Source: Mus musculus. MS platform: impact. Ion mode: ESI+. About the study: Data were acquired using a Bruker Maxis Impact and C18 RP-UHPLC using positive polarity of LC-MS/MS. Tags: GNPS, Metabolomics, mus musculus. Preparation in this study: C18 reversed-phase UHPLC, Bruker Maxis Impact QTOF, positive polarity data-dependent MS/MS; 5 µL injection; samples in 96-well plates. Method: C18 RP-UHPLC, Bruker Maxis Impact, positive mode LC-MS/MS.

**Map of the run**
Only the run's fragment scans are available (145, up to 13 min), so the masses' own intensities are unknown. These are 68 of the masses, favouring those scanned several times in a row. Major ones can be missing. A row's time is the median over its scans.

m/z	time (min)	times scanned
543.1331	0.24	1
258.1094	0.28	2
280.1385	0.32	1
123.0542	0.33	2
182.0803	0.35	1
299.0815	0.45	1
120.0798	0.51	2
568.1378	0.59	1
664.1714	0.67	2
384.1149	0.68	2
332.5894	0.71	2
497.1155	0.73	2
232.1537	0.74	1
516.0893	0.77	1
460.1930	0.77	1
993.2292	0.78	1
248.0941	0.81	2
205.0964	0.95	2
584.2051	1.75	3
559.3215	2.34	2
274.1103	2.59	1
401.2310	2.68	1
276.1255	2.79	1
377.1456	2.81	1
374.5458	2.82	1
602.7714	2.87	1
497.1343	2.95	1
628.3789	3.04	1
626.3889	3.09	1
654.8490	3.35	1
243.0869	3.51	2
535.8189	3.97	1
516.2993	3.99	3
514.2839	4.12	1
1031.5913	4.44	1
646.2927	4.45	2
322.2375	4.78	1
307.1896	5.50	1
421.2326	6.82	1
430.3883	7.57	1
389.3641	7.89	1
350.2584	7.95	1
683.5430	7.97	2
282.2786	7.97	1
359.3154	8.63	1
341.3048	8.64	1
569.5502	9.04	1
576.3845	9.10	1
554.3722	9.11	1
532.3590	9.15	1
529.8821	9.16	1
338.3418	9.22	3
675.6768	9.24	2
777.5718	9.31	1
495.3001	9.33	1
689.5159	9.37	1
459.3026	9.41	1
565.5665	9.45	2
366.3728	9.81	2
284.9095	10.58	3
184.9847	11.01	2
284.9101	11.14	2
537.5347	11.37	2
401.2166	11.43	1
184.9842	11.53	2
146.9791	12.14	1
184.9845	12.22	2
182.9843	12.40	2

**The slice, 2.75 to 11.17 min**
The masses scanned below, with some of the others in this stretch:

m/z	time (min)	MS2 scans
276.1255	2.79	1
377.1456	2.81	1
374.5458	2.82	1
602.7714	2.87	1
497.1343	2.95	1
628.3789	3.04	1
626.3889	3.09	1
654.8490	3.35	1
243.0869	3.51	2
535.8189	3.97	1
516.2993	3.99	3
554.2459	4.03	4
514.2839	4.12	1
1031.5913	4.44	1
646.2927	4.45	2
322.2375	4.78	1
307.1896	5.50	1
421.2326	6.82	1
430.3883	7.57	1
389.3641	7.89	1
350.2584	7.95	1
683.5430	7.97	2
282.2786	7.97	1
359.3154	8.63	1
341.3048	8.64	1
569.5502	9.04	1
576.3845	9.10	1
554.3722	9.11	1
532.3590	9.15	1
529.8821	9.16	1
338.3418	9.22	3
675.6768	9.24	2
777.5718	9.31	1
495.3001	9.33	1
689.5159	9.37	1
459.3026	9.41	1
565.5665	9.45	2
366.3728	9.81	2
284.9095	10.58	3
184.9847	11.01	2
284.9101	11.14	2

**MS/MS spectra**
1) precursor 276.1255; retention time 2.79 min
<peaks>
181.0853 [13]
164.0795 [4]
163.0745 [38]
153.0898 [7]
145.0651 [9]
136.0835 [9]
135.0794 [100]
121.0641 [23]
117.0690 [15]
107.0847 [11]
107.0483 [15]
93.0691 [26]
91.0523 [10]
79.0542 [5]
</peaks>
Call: Tentative composition C12H22NO4S+. Confidence 0.66.
Peak assignments: 181.0853 C10H13O3+; 163.0745 C10H11O2+; 153.0898 C9H13O2+; 135.0794 C9H11O+; 121.0641 C8H9O+; 117.0690 C9H9+; 107.0847 C8H11+; 107.0483 C7H7O+; 93.0691 C7H9+; 79.0542 C6H7+

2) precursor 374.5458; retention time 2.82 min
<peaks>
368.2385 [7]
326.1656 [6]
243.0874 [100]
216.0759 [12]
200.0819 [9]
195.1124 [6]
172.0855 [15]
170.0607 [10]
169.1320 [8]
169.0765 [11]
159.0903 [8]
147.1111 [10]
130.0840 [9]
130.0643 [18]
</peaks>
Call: Fragments with one fitting formula: 159.0903 C10H11N2+, 147.1111 C6H15N2O2+, 130.0643 C9H8N+. Often a marker: 130.0643 (indole methylene); isomers are possible. No formula scored well. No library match.

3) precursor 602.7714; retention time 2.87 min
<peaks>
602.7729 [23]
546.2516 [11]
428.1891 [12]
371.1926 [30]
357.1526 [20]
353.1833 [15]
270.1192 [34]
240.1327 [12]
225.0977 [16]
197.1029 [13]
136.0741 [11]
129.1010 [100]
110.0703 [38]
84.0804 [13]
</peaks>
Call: Fragments with one fitting formula: 84.0804 C5H10N+. No formula scored well. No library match.

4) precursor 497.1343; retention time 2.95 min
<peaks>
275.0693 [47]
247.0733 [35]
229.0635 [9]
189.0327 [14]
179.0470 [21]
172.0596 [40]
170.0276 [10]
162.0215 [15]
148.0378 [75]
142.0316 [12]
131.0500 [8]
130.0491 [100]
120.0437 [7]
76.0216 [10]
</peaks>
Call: Ion C20H25N4O9S+, likely [M+H]+ of C20H24N4O9S; structure open. Confidence 0.81. Class: Carboxylic acids and derivatives.
Possible structures for C20H24N4O9S [M+H]+ (probability): CC(=O)NC(CCC(=O)NC(CSC(=O)c1ccccc1NC=O)C(=O)NCC(=O)O)C(=O)O (in silico) (0.10); something else (0.90)
Peak assignments: 172.0596 C7H10NO4+; 170.0276 C3H8NO7+; 162.0215 C5H8NO3S+; 148.0378 C8H6NO2+; 142.0316 C6H8NOS+; 130.0491 C5H8NO3+; 120.0437 C7H6NO+; 76.0216 C2H6NS+

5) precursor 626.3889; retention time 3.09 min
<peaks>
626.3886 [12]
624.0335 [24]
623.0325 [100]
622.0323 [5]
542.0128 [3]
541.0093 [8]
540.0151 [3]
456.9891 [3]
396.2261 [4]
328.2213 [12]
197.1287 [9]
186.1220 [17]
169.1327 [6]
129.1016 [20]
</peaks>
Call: Ion C29H52N7O8+, likely [M+H]+ of C29H51N7O8; structure open. Some main peaks are unassigned, so the spectrum may be mixed.

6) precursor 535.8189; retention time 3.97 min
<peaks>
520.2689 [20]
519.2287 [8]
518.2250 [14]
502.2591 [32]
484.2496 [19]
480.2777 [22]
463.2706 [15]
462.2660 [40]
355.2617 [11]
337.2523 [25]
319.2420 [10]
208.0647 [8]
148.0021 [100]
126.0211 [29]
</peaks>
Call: No formula scored well. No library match.

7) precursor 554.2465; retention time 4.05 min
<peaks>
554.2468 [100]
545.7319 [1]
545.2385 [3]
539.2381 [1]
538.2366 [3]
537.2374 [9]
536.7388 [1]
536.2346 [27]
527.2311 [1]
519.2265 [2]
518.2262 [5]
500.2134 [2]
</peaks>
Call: Mass differences fit H2O to 536.2346. Candidate ion formulas, none certain: C34H37NO4P+ 0.17. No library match.

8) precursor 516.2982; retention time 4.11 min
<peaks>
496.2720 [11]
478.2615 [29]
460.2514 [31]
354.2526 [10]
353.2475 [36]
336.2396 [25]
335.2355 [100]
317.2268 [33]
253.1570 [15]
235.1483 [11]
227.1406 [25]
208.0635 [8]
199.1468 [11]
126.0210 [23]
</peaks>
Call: [M+H]+ of C26H45NO7S; probably Taurocholic acid, CC(CCC(=O)NCCS(=O)(=O)O)C1CCC2C3C(O)CC4CC(O)CCC4(C)C3CC(O)C12C or a near isomer. Confidence 0.83. Class: Steroids and steroid derivatives.
Possible structures for C26H45NO7S [M+H]+ (probability): Taurocholic acid, CC(CCC(=O)NCCS(=O)(=O)O)C1CCC2C3C(O)CC4CC(O)CCC4(C)C3CC(O)C12C (0.06); CC(CCC(=O)NCCS(=O)(=O)O)C1CCC2C3(O)CCC4CC(O)CCC4(C)C3CC(O)C12C (0.06); CC(CCC(=O)O)C1CCC2C3C(O)CC4CC(O)CC(S(=O)(=O)CCN)C4(C)C3CC(O)C12C (0.06); something else (0.82)
Peak assignments: 353.2475 C21H37O2S+; 317.2268 C21H33S+; 253.1570 C18H21O+; 235.1483 C15H23S+; 227.1406 C16H19O+; 208.0635 C7H14NO4S+; 199.1468 C15H19+; 126.0210 C2H8NO3S+

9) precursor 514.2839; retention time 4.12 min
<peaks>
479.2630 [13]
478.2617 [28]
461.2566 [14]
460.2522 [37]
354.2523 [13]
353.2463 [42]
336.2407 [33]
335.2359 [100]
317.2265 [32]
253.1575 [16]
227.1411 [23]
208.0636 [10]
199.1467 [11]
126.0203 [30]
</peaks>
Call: Tentatively 7-oxo-taurodeoxycholate, CC(CCC(=O)NCCS(=O)(=O)O)C1CCC2C3C(=O)CC4CC(O)CCC4(C)C3CC(O)C12C (C26H43NO7S, [M+H]+). Confidence 0.70. Class: Steroids and steroid derivatives.
Possible structures for C26H43NO7S [M+H]+ (probability): 7-oxo-taurodeoxycholate, CC(CCC(=O)NCCS(=O)(=O)O)C1CCC2C3C(=O)CC4CC(O)CCC4(C)C3CC(O)C12C (0.70); something else (0.30)
Peak assignments: 478.2617 C26H40NO5S+ loss of 2 H2O; 317.2265 C21H33S+; 253.1575 C18H21O+; 227.1411 C16H19O+; 208.0636 C7H14NO4S+; 199.1467 C15H19+; 126.0203 C2H8NO3S+

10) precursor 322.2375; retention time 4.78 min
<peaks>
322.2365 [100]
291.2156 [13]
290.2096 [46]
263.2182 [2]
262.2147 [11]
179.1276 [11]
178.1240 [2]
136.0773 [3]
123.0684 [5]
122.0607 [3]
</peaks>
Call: [M+H]+ of C19H31NO3; a weak lead is methyl 12-(5-hydroxy-6-methyl-2-pyridinyl)dodecanoate, COC(=O)CCCCCCCCCCCc1ccc(O)c(C)n1 or something close to it. Confidence 0.51.
Possible structures for C19H31NO3 [M+H]+ (probability): methyl 12-(5-hydroxy-6-methyl-2-pyridinyl)dodecanoate, COC(=O)CCCCCCCCCCCc1ccc(O)c(C)n1 (0.27); something else (0.73)
Peak assignments: 322.2365 precursor; 290.2096 C18H28NO2+ loss of CH4O; 262.2147 C17H28NO+ loss of C2H4O2

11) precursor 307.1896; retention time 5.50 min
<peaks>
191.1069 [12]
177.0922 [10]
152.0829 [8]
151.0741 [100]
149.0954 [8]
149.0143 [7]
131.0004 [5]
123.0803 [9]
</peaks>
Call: [M+H]+ of C18H26O4; a weak lead is 5'-Carboxy-gamma-chromanol, Cc1c(O)cc2c(c1C)OC(C)(CCCC(C)C(=O)O)CC2 or something close to it. Confidence 0.51.
Possible structures for C18H26O4 [M+H]+ (probability): 5'-Carboxy-gamma-chromanol, Cc1c(O)cc2c(c1C)OC(C)(CCCC(C)C(=O)O)CC2 (0.35); Cc1cc(O)c(C)c2c1OC(C)(CCCC(C)C(=O)O)CC2 (in silico) (0.03); something else (0.62)
Peak assignments: 151.0741 C9H11O2+; 149.0954 C10H13O+; 123.0803 C8H11O+

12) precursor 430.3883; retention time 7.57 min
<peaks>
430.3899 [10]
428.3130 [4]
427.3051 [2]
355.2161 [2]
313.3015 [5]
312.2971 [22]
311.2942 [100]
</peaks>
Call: [M]+ of C25H52NO4; a weak lead is bis(2-hydroxyethyl)-methyl-(2-octadecanoyloxyethyl)azanium, CCCCCCCCCCCCCCCCCC(=O)OCC[N+](C)(CCO)CCO or something close to it. Confidence 0.62.
Peak assignments: 430.3899 precursor; 311.2942 C20H39O2+

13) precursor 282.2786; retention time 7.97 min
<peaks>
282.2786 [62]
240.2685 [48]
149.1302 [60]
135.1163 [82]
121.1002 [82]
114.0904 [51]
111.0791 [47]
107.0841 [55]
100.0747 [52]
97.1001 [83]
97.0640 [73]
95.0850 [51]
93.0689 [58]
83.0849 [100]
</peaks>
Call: Tentatively the lipid FA 18:1 amide (C18H35NO, [M+H]+). Confidence 0.51.
Peak assignments: 282.2786 precursor; 240.2685 C16H34N+ loss of C2H2O; 135.1163 C10H15+; 121.1002 C9H13+; 114.0904 C6H12NO+; 111.0791 C7H11O+; 107.0841 C8H11+; 100.0747 C5H10NO+; 97.1001 C7H13+; 97.0640 C6H9O+; 95.0850 C7H11+; 93.0689 C7H9+; 83.0849 C6H11+

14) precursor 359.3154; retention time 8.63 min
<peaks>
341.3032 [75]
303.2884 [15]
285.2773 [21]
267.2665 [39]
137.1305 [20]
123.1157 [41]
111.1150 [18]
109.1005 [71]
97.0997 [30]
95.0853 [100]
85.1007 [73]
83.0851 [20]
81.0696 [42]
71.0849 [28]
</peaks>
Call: Tentative: MG 18:0 (C21H42O4, [M+H]+).
Peak assignments: 341.3032 C21H41O3+ loss of H2O; 285.2773 C18H37O2+ loss of C3H6O2; 267.2665 C18H35O+ loss of C3H8O3; 137.1305 C10H17+; 123.1157 C9H15+; 111.1150 C8H15+; 109.1005 C8H13+; 97.0997 C7H13+; 95.0853 C7H11+; 85.1007 C6H13+; 83.0851 C6H11+; 81.0696 C6H9+; 71.0849 C5H11+

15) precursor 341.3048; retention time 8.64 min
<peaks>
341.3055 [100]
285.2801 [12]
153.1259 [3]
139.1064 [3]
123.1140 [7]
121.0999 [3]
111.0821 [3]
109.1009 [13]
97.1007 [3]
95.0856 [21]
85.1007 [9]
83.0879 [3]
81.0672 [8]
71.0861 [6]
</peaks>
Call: Appears at about the same time as scan 14, and the two masses fit one molecule, C21H42O4, as [M+H]+ there and [M+H-H2O]+ here. Going by this scan only: Fragments with one fitting formula: 121.0999 C9H13+, 109.1009 C8H13+, 97.1007 C7H13+, 95.0856 C7H11+, 85.1007 C6H13+, 71.0861 C5H11+. No formula scored well. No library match.

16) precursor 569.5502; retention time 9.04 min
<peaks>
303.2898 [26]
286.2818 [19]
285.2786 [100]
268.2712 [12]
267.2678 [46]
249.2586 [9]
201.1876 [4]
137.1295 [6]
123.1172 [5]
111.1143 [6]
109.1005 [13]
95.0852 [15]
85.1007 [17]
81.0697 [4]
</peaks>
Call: The ion at 285.2786 would be the monomer if this is a proton-bound dimer. Candidate ion formulas, none certain: C36H73O4+ 0.82. If right, neutral C36H72O4, [M+H]+. Assuming C36H73O4+: peaks explained: 285.2786 C18H37O2+, 267.2678 C18H35O+, 109.1005 C8H13+, 95.0852 C7H11+, 85.1007 C6H13+. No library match.

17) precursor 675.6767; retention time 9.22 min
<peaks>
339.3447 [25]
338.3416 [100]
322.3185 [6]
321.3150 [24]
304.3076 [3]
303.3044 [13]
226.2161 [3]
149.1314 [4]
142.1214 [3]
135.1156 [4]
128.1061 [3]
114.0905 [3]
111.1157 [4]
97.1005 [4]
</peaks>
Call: Composition C44H87N2O2+; not identified further.

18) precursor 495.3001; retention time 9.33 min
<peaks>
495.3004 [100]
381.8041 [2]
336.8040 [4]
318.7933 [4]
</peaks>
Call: Tentative composition C33H39N2O2+. A better scan would help confirm this.

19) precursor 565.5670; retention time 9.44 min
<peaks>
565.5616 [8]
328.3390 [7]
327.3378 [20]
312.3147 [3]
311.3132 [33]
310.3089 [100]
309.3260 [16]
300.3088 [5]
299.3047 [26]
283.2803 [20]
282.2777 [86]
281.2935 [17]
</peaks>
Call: [M+H]+ of C36H72N2O2; probably N-[2-(hexadecanoylamino)ethyl]octadecanamide, CCCCCCCCCCCCCCCCCC(=O)NCCNC(=O)CCCCCCCCCCCCCCC or a near isomer. Confidence 0.73. Class: Fatty Acyls.
Peak assignments: 565.5616 precursor; 310.3089 C20H40NO+; 309.3260 C20H41N2+; 299.3047 C18H39N2O+; 282.2777 C18H36NO+; 281.2935 C18H37N2+

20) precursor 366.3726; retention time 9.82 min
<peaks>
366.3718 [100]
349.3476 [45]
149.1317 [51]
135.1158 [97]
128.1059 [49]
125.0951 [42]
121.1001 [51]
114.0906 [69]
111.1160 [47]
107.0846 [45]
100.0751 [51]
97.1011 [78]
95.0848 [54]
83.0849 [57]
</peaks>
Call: Tentatively the lipid FA 24:1 amide (C24H47NO, [M+H]+). Confidence 0.54.
Peak assignments: 366.3718 precursor; 149.1317 C11H17+; 135.1158 C10H15+; 128.1059 C7H14NO+; 125.0951 C8H13O+; 121.1001 C9H13+; 114.0906 C6H12NO+; 111.1160 C8H15+; 107.0846 C8H11+; 100.0751 C5H10NO+; 97.1011 C7H13+; 95.0848 C7H11+; 83.0849 C6H11+

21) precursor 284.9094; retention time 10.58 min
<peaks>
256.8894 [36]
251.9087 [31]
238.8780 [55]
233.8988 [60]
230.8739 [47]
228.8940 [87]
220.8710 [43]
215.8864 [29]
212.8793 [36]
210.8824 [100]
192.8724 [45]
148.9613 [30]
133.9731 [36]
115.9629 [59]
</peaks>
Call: Likely inorganic or metal-containing ion. Confidence 0.80.

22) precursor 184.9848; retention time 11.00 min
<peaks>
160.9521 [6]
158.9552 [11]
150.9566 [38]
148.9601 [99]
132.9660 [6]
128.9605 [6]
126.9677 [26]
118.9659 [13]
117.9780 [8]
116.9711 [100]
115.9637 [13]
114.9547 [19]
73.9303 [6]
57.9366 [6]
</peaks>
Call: Likely inorganic or metal-containing ion. Confidence 0.80.

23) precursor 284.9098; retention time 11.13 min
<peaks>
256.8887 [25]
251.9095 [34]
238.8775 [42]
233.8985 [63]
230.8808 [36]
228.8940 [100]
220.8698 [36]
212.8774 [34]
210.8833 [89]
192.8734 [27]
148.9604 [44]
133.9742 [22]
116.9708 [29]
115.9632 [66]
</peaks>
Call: Likely inorganic or metal-containing ion. Confidence 0.80.

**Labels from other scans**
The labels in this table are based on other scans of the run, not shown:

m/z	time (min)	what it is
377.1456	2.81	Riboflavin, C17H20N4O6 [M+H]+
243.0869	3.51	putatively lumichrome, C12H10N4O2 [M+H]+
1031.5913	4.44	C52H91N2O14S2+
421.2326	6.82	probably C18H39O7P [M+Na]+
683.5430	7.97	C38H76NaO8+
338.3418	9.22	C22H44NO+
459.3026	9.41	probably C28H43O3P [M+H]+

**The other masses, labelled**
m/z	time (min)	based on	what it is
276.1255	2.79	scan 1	tentatively C12H22NO4S+
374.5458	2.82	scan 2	unknown
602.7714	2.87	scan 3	unknown
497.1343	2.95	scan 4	probably C20H24N4O9S [M+H]+
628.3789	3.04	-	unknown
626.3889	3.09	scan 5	probably C29H51N7O8 [M+H]+ (the spectrum may be mixed)
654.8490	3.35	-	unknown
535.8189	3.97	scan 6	unknown
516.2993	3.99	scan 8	likely Taurocholic acid or an isomer, C26H45NO7S [M+H]+
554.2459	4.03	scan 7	unknown
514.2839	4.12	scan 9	tentatively 7-oxo-taurodeoxycholate, C26H43NO7S [M+H]+
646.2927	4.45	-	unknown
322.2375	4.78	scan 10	tentatively methyl 12-(5-hydroxy-6-methyl-2-pyridinyl)dodecanoate or an isomer, C19H31NO3 [M+H]+
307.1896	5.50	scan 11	tentatively 5'-Carboxy-gamma-chromanol or an isomer, C18H26O4 [M+H]+
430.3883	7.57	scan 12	tentatively bis(2-hydroxyethyl)-methyl-(2-octadecanoyloxyethyl)azanium or an isomer, C25H52NO4 [M]+, usually a lab contaminant
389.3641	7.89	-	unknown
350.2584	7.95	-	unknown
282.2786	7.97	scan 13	tentatively FA 18:1 amide, C18H35NO [M+H]+, usually a lab contaminant
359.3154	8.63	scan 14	tentatively MG 18:0 or an isomer, C21H42O4 [M+H]+
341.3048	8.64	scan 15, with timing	probably [M+H-H2O]+ of the molecule that gives 359.3154 (tentatively MG 18:0 or an isomer)
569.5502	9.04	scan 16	unknown
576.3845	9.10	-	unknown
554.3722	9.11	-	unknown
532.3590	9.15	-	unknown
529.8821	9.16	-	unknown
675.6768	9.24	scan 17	probably C44H87N2O2+
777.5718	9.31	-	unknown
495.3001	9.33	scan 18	tentatively C33H39N2O2+
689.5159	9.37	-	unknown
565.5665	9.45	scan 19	likely N-[2-(hexadecanoylamino)ethyl]octadecanamide or an isomer, C36H72N2O2 [M+H]+, usually a lab contaminant
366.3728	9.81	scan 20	tentatively FA 24:1 amide, C24H47NO [M+H]+, usually a lab contaminant
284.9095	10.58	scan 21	probably an inorganic or metal-containing ion
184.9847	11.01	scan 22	probably an inorganic or metal-containing ion
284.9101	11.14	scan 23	probably an inorganic or metal-containing ion

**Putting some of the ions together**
- At 8.63 min, 2 masses probably come from one molecule, tentatively MG 18:0 or an isomer (C21H42O4): 359.3154 [M+H]+ and 341.3048 [M+H-H2O]+.